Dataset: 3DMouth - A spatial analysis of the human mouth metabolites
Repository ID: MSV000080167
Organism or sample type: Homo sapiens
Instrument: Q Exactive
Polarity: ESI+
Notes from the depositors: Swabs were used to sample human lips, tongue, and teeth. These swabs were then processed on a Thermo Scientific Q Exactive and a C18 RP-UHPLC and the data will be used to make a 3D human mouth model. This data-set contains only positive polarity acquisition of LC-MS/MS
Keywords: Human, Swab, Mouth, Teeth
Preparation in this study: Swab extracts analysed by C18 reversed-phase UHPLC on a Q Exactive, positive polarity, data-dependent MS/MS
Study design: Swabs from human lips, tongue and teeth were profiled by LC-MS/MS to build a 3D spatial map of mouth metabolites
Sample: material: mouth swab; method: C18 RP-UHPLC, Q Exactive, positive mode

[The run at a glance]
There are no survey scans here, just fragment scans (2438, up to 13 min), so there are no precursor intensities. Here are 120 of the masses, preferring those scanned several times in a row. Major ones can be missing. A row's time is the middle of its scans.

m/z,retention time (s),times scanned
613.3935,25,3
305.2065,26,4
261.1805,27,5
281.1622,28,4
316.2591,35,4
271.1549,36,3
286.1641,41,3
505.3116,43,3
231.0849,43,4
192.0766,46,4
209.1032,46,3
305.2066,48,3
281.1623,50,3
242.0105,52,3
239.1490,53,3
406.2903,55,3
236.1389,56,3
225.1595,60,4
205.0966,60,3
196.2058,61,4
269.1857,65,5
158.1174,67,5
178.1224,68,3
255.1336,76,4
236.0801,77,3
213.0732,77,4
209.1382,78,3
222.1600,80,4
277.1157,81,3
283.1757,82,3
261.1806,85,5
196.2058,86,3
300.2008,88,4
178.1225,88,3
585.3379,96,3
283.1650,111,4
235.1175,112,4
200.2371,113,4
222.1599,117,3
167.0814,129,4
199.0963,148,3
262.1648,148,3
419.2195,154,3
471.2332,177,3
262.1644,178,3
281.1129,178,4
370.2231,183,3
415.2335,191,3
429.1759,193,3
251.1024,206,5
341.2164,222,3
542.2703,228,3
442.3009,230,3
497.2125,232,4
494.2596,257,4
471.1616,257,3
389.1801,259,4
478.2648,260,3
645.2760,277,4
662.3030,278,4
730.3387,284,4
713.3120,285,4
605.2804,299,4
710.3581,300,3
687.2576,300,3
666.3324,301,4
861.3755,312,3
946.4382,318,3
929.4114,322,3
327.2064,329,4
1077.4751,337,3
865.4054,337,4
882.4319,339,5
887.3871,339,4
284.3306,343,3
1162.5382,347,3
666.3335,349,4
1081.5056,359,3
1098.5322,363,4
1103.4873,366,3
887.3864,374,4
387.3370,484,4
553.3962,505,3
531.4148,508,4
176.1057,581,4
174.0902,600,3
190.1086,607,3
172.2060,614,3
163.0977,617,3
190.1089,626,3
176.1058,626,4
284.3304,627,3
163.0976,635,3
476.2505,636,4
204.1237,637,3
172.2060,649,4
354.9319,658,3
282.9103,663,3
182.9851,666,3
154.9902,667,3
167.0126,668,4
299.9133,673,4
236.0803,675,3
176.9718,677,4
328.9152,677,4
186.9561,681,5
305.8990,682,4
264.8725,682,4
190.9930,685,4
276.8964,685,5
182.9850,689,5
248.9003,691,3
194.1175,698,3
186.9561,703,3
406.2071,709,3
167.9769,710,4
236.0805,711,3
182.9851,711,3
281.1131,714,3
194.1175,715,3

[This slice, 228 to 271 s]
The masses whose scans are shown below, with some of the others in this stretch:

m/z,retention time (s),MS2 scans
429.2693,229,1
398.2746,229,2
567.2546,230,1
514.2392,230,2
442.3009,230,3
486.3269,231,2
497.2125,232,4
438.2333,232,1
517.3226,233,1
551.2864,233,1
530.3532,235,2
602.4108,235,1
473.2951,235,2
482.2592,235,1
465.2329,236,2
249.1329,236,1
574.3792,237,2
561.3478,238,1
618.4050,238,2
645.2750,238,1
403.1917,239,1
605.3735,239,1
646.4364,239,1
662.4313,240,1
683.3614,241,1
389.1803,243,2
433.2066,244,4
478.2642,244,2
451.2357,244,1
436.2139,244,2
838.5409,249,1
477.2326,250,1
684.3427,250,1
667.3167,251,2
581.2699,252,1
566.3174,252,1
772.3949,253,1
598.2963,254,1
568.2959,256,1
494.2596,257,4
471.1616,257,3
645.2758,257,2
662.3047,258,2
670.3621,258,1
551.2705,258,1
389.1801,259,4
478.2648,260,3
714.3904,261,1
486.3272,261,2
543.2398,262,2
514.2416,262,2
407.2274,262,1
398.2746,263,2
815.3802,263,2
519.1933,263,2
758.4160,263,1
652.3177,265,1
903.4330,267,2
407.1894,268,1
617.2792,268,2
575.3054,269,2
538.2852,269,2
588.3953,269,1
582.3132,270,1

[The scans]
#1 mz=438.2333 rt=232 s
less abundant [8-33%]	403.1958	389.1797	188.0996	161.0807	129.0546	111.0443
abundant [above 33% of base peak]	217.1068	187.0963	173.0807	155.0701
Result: C19H36NO10+; most likely C19H32O10 as [M+NH4]+. No structure assigned.
Peak assignments:
- 111.0443: C6H7O2+
- 129.0546: C6H9O3+
- 161.0807: C7H13O4+
- 173.0807: C8H13O4+
- 187.0963: C9H15O4+
- 217.1068: C10H17O5+
- 389.1797: C18H29O9+
- 403.1958: C19H31O9+

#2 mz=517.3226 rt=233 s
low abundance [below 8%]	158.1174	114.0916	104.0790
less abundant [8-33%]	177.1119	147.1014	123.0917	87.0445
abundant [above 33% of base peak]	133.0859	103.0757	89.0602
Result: Ion formula C23H49O12+; adduct and structure open.
Peak assignments:
- 87.0445: C4H7O2+
- 89.0602: C4H9O2+
- 103.0757: C5H11O2+
- 133.0859: C6H13O3+
- 147.1014: C7H15O3+
- 177.1119: C8H17O4+

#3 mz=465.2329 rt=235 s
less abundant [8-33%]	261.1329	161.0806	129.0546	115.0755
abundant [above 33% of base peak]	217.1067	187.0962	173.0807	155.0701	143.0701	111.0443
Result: C21H37O11+; most likely C21H36O11 as [M+H]+. No structure assigned.
Peak assignments:
- 111.0443: C6H7O2+
- 115.0755: C6H11O2+
- 129.0546: C6H9O3+
- 143.0701: C7H11O3+
- 161.0806: C7H13O4+
- 173.0807: C8H13O4+
- 187.0962: C9H15O4+
- 217.1067: C10H17O5+
- 261.1329: C12H21O6+

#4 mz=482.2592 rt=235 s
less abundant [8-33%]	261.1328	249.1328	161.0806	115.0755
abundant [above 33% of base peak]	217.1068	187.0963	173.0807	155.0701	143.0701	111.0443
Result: Comes out with scan 3, and together they fit one molecule, C21H36O11, as [M+H]+ there and [M+NH4]+ here. The ion is then C21H40NO11+.
Peak assignments:
- 111.0443: C6H7O2+
- 115.0755: C6H11O2+
- 143.0701: C7H11O3+
- 161.0806: C7H13O4+
- 173.0807: C8H13O4+
- 187.0963: C9H15O4+
- 217.1068: C10H17O5+
- 249.1328: C11H21O6+
- 261.1328: C12H21O6+

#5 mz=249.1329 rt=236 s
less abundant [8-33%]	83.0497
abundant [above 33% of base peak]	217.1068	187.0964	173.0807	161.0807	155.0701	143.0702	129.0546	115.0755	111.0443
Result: C11H21O6+; most likely C11H20O6 as [M+H]+. No structure assigned.
Structure candidates for C11H20O6 [M+H]+, most likely first:
- 13% 6-O-[2-(2-hydroxyethoxy)ethyl] 1-O-methyl hexanedioate, COC(=O)CCCCC(=O)OCCOCCO (in silico)
- 4% O=C(O)CCCCCC(=O)OCCOCCO (in silico)
- 83% none of these
Peak assignments:
- 83.0497: C5H7O+
- 111.0443: C6H7O2+
- 115.0755: C6H11O2+
- 129.0546: C6H9O3+
- 143.0702: C7H11O3+
- 161.0807: C7H13O4+
- 173.0807: C8H13O4+
- 187.0964: C9H15O4+
- 217.1068: C10H17O5+

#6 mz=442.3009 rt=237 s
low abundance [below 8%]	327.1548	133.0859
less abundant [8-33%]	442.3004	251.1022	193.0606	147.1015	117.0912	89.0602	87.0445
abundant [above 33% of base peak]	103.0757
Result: C20H44NO9+; most likely C20H40O9 as [M+NH4]+. No structure assigned.
Structure candidates for C20H40O9 [M+NH4]+, most likely first:
- 45% C=CCOCCOCCOCCOCCOCCOCCOCCOCCOC
- 55% none of these
Peak assignments:
- 87.0445: C4H7O2+
- 89.0602: C4H9O2+
- 103.0757: C5H11O2+
- 117.0912: C6H13O2+
- 133.0859: C6H13O3+
- 147.1015: C7H15O3+
- 442.3004: C20H44NO9+ (precursor)

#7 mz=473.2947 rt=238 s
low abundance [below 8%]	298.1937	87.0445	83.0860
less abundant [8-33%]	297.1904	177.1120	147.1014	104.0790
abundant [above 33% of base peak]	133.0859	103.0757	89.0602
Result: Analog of undecaethylene glycol (OCCOCCOCCOCCOCCOCCOCCOCCOCCOCCOCCO); mass difference -30.0106, -CH2O. Formula C21H44O11, [M+H]+. The link is tentative.
Peak assignments:
- 87.0445: C4H7O2+
- 89.0602: C4H9O2+
- 103.0757: C5H11O2+
- 133.0859: C6H13O3+
- 147.1014: C7H15O3+
- 177.1120: C8H17O4+
- 297.1904: C13H29O7+

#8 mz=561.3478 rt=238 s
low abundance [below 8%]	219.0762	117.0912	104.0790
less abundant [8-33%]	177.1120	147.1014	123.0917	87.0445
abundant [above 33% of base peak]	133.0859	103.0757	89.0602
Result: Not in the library, but it fragments like HO-PEG13-OH (OCCOCCOCCOCCOCCOCCOCCOCCOCCOCCOCCOCCOCCO) offset by -30.0106 = -CH2O. Formula C25H52O13, [M+H]+. The link is tentative.
Peak assignments:
- 87.0445: C4H7O2+
- 89.0602: C4H9O2+
- 103.0757: C5H11O2+
- 117.0912: C6H13O2+
- 133.0859: C6H13O3+
- 147.1014: C7H15O3+
- 177.1120: C8H17O4+

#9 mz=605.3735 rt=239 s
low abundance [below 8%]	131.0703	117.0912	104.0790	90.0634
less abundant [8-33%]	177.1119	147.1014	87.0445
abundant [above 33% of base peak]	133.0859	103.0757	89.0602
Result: Ion formula C27H57O14+; adduct and structure open. Likely class: Organooxygen compounds.
Peak assignments:
- 87.0445: C4H7O2+
- 89.0602: C4H9O2+
- 103.0757: C5H11O2+
- 117.0912: C6H13O2+
- 131.0703: C6H11O3+
- 133.0859: C6H13O3+
- 147.1014: C7H15O3+
- 177.1119: C8H17O4+

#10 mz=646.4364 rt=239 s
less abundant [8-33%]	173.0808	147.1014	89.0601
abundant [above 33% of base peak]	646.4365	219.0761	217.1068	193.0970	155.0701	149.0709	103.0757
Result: Ion formula C30H64NO13+; adduct and structure open.
Peak assignments:
- 89.0601: C4H9O2+
- 103.0757: C5H11O2+
- 147.1014: C7H15O3+
- 173.0808: C8H13O4+
- 217.1068: C10H17O5+
- 646.4365: C30H64NO13+ (precursor)

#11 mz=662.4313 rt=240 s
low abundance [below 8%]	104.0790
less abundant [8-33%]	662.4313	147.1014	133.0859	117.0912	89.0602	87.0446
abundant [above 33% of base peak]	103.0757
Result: C30H64NO14+; most likely C30H60O14 as [M+NH4]+. No structure assigned.
Peak assignments:
- 87.0446: C4H7O2+
- 89.0602: C4H9O2+
- 103.0757: C5H11O2+
- 117.0912: C6H13O2+
- 133.0859: C6H13O3+
- 147.1014: C7H15O3+
- 662.4313: C30H64NO14+ (precursor)

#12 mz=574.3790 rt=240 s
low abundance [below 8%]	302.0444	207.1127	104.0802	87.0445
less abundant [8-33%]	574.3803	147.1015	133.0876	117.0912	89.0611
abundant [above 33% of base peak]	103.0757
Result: C26H56NO12+; most likely C26H52O12 as [M+NH4]+. No structure assigned. Likely class: Organooxygen compounds.
Structure candidates for C26H52O12 [M+NH4]+, most likely first:
- 50% C=CCOCCOCCOCCOCCOCCOCCOCCOCCOCCOCCOCCOC
- 6% COCCOCCOCCOCCOCCOCCOCCOCCOCCOCCOC1CCCCO1
- 5% COCCOCCOCCOCCOCCOCCOCCOCCOCCOCCC(=O)OC(C)(C)C
- 39% none of these
Peak assignments:
- 87.0445: C4H7O2+
- 89.0611: C4H9O2+
- 103.0757: C5H11O2+
- 117.0912: C6H13O2+
- 133.0876: C6H13O3+
- 147.1015: C7H15O3+
- 574.3803: C26H56NO12+ (precursor)

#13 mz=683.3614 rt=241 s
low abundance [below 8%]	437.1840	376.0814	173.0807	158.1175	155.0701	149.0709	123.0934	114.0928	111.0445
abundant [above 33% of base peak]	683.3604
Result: Comes out with scan 11, and together they fit one molecule, C30H60O14, as [M+NH4]+ there and [M+K]+ here. That would make the ion C30H60KO14+.
Peak assignments:
- 111.0445: C6H7O2+
- 173.0807: C8H13O4+
- 683.3604: C30H60KO14+ (precursor)

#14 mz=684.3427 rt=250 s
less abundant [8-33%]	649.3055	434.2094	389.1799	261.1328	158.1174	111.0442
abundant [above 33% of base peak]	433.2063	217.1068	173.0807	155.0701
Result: C30H54NO16+; most likely C30H50O16 as [M+NH4]+. No structure assigned.
Peak assignments:
- 111.0442: C6H7O2+
- 158.1174: C8H16NO2+
- 173.0807: C8H13O4+
- 217.1068: C10H17O5+
- 261.1328: C12H21O6+
- 389.1799: C18H29O9+
- 433.2063: C20H33O10+
- 649.3055: C30H49O15+

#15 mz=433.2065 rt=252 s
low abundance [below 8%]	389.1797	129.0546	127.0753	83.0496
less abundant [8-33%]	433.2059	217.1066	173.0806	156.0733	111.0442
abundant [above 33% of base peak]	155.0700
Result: Ion formula C20H33O10+; adduct and structure open. Possibly formed in the source.
Peak assignments:
- 83.0496: C5H7O+
- 111.0442: C6H7O2+
- 127.0753: C7H11O2+
- 173.0806: C8H13O4+
- 217.1066: C10H17O5+
- 389.1797: C18H29O9+
- 433.2059: C20H33O10+ (precursor)

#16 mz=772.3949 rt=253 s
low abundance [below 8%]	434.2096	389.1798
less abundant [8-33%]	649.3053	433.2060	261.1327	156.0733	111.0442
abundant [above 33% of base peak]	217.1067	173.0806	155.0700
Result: C34H62NO18+; most likely C34H58O18 as [M+NH4]+. No structure assigned.
Peak assignments:
- 111.0442: C6H7O2+
- 173.0806: C8H13O4+
- 217.1067: C10H17O5+
- 261.1327: C12H21O6+
- 433.2060: C20H33O10+

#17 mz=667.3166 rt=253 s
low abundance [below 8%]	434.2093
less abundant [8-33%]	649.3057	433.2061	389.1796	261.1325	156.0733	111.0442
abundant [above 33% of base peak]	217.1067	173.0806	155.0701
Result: Appears at about the same time as scan 14, and together they fit one molecule, C30H50O16, as [M+NH4]+ there and [M+H]+ here. That would make the ion C30H51O16+.
Peak assignments:
- 111.0442: C6H7O2+
- 173.0806: C8H13O4+
- 217.1067: C10H17O5+
- 261.1325: C12H21O6+
- 389.1796: C18H29O9+
- 433.2061: C20H33O10+
- 649.3057: C30H49O15+

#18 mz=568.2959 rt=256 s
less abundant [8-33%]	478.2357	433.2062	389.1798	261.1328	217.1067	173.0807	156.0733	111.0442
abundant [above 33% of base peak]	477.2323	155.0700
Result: C25H46NO13+; most likely C25H42O13 as [M+NH4]+. No structure assigned.
Peak assignments:
- 111.0442: C6H7O2+
- 173.0807: C8H13O4+
- 217.1067: C10H17O5+
- 261.1328: C12H21O6+
- 389.1798: C18H29O9+
- 433.2062: C20H33O10+
- 477.2323: C22H37O11+

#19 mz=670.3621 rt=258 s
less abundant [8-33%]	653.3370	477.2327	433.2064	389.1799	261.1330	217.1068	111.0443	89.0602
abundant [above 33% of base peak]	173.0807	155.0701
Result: C30H56NO15+; most likely C30H52O15 as [M+NH4]+. No structure assigned. Likely class: Carboxylic acids and derivatives.
Peak assignments:
- 89.0602: C4H9O2+
- 111.0443: C6H7O2+
- 173.0807: C8H13O4+
- 217.1068: C10H17O5+
- 261.1330: C12H21O6+
- 389.1799: C18H29O9+
- 433.2064: C20H33O10+
- 477.2327: C22H37O11+
- 653.3370: C30H53O15+

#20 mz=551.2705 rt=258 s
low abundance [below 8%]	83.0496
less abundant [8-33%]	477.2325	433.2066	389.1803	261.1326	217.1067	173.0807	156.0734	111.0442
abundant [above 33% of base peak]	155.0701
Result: Appears at about the same time as scan 18, and the two masses fit one molecule, C25H42O13, as [M+NH4]+ there and [M+H]+ here. So this ion is probably C25H43O13+.
Peak assignments:
- 83.0496: C5H7O+
- 111.0442: C6H7O2+
- 173.0807: C8H13O4+
- 217.1067: C10H17O5+
- 261.1326: C12H21O6+
- 389.1803: C18H29O9+
- 433.2066: C20H33O10+
- 477.2325: C22H37O11+

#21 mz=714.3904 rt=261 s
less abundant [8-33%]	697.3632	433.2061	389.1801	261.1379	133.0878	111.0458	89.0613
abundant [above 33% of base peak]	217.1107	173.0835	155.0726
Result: Ion formula C32H60NO16+; adduct and structure open.
Peak assignments:
- 89.0613: C4H9O2+
- 111.0458: C6H7O2+
- 133.0878: C6H13O3+
- 433.2061: C20H33O10+
- 697.3632: C32H57O16+

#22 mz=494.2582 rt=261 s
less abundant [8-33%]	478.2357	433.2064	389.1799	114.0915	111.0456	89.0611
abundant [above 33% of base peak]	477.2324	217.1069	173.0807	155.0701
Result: C22H40NO11+; most likely C22H36O11 as [M+NH4]+. No structure assigned.
Peak assignments:
- 89.0611: C4H9O2+
- 111.0456: C6H7O2+
- 173.0807: C8H13O4+
- 217.1069: C10H17O5+
- 389.1799: C18H29O9+
- 433.2064: C20H33O10+
- 477.2324: C22H37O11+

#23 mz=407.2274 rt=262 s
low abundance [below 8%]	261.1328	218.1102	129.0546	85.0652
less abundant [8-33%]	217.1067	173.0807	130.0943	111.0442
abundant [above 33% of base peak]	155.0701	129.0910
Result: C19H35O9+; most likely C19H34O9 as [M+H]+. No structure assigned. Likely class: Fatty Acyls.
Peak assignments:
- 85.0652: C5H9O+
- 111.0442: C6H7O2+
- 129.0546: C6H9O3+
- 129.0910: C7H13O2+
- 173.0807: C8H13O4+
- 217.1067: C10H17O5+
- 261.1328: C12H21O6+

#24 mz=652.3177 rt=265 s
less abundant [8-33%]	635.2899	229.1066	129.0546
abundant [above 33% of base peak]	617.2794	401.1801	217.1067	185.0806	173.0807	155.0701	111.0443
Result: C29H50NO15+; most likely C29H46O15 as [M+NH4]+. No structure assigned.
Peak assignments:
- 111.0443: C6H7O2+
- 129.0546: C6H9O3+
- 173.0807: C8H13O4+
- 185.0806: C9H13O4+
- 217.1067: C10H17O5+
- 229.1066: C11H17O5+
- 401.1801: C19H29O9+
- 617.2794: C29H45O14+
- 635.2899: C29H47O15+

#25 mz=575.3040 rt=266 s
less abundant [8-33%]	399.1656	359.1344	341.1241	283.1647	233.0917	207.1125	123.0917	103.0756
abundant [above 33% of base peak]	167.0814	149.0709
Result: C29H43N4O8+; most likely C29H42N4O8 as [M+H]+. No structure assigned.
Peak assignments:
- 103.0756: C5H11O2+
- 123.0917: C7H11N2+
- 149.0709: C8H9N2O+
- 167.0814: C8H11N2O2+
- 207.1125: C11H15N2O2+
- 233.0917: C12H13N2O3+
- 359.1344: C17H19N4O5+
- 399.1656: C20H23N4O5+

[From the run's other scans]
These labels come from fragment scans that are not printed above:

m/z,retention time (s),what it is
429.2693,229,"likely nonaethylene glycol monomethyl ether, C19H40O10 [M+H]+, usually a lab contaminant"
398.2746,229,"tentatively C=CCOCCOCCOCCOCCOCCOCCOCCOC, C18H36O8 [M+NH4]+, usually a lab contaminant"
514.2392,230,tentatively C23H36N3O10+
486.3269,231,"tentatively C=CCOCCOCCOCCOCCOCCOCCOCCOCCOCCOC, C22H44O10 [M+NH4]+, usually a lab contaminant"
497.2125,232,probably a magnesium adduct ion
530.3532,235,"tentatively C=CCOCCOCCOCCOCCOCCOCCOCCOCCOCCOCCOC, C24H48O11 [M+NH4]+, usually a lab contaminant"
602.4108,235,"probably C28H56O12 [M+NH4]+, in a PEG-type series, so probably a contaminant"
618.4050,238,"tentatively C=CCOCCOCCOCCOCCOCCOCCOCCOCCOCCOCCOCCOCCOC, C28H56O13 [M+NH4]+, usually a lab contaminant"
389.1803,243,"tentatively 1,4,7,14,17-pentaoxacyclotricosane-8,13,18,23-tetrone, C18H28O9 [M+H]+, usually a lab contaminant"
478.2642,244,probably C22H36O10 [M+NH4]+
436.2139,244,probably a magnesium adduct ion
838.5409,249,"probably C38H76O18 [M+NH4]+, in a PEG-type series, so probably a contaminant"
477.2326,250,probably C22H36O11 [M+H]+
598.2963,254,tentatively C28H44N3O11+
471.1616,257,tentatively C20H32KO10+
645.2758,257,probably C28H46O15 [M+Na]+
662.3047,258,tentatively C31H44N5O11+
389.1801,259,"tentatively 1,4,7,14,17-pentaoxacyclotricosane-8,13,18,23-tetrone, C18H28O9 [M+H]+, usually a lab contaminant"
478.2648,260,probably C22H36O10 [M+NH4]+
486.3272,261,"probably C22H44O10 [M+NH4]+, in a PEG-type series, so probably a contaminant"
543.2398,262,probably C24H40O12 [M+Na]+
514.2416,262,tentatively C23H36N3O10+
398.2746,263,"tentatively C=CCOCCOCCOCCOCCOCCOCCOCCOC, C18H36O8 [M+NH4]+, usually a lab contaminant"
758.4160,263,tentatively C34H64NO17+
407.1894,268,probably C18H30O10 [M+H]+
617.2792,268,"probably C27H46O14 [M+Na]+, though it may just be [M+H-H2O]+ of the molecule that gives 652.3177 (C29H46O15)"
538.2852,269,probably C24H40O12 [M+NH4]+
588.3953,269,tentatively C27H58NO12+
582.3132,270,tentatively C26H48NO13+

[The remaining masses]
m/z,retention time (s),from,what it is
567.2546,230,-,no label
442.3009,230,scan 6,"probably C20H40O9 [M+NH4]+, in a PEG-type series, so probably a contaminant"
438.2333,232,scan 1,probably C19H32O10 [M+NH4]+
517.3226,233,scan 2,"C23H49O12+, in a PEG-type series, so probably a contaminant"
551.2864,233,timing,"probably [M+K]+ of the molecule that gives 530.3532 (tentatively C=CCOCCOCCOCCOCCOCCOCCOCCOCCOCCOCCOC), usually a lab contaminant"
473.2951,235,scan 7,"probably C21H44O11 [M+H]+, in a PEG-type series, so probably a contaminant"
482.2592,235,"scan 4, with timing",probably [M+NH4]+ of the molecule that gives 465.2329 (C21H36O11)
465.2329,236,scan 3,probably C21H36O11 [M+H]+
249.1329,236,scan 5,probably C11H20O6 [M+H]+
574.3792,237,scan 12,"probably C26H52O12 [M+NH4]+, in a PEG-type series, so probably a contaminant"
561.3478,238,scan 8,"probably C25H52O13 [M+H]+, in a PEG-type series, so probably a contaminant"
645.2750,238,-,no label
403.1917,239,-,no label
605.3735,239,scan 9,"C27H57O14+, in a PEG-type series, so probably a contaminant"
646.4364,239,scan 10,"C30H64NO13+, in a PEG-type series, so probably a contaminant"
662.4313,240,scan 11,"probably C30H60O14 [M+NH4]+, in a PEG-type series, so probably a contaminant"
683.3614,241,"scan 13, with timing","probably [M+K]+ of the molecule that gives 662.4313 (C30H60O14), in a PEG-type series, so probably a contaminant"
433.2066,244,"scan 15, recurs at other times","C20H33O10+ (perhaps background, or a peak's tail)"
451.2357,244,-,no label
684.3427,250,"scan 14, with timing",probably [M+NH4]+ of the molecule that gives 667.3167 (C30H50O16)
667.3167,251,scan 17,probably C30H50O16 [M+H]+
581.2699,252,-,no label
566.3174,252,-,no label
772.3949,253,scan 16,probably C34H58O18 [M+NH4]+
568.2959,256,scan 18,probably C25H42O13 [M+NH4]+
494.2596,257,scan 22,probably C22H36O11 [M+NH4]+
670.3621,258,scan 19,probably C30H52O15 [M+NH4]+
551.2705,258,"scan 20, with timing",probably [M+H]+ of the molecule that gives 568.2959 (C25H42O13)
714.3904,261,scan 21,C32H60NO16+
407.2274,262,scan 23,probably C19H34O9 [M+H]+
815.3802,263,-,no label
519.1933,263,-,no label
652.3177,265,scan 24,probably C29H46O15 [M+NH4]+
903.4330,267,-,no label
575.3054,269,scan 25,probably C29H42N4O8 [M+H]+

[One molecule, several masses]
- At 235 s, 2 masses probably come from one molecule, tentatively C=CCOCCOCCOCCOCCOCCOCCOCCOCCOCCOCCOC (C24H48O11), usually a lab contaminant: 530.3532 [M+NH4]+ and 551.2864 [M+K]+.
- At 236 s, 2 masses probably come from one molecule, C21H36O11: 465.2329 [M+H]+ and 482.2592 [M+NH4]+.
- At 240 s, 2 masses probably come from one molecule, C30H60O14, in a PEG-type series, so probably a contaminant: 662.4313 [M+NH4]+ and 683.3614 [M+K]+.
- At 251 s, 2 masses probably come from one molecule, C30H50O16: 667.3167 [M+H]+ and 684.3427 [M+NH4]+.
- At 256 s, 2 masses probably come from one molecule, C25H42O13: 568.2959 [M+NH4]+ and 551.2705 [M+H]+.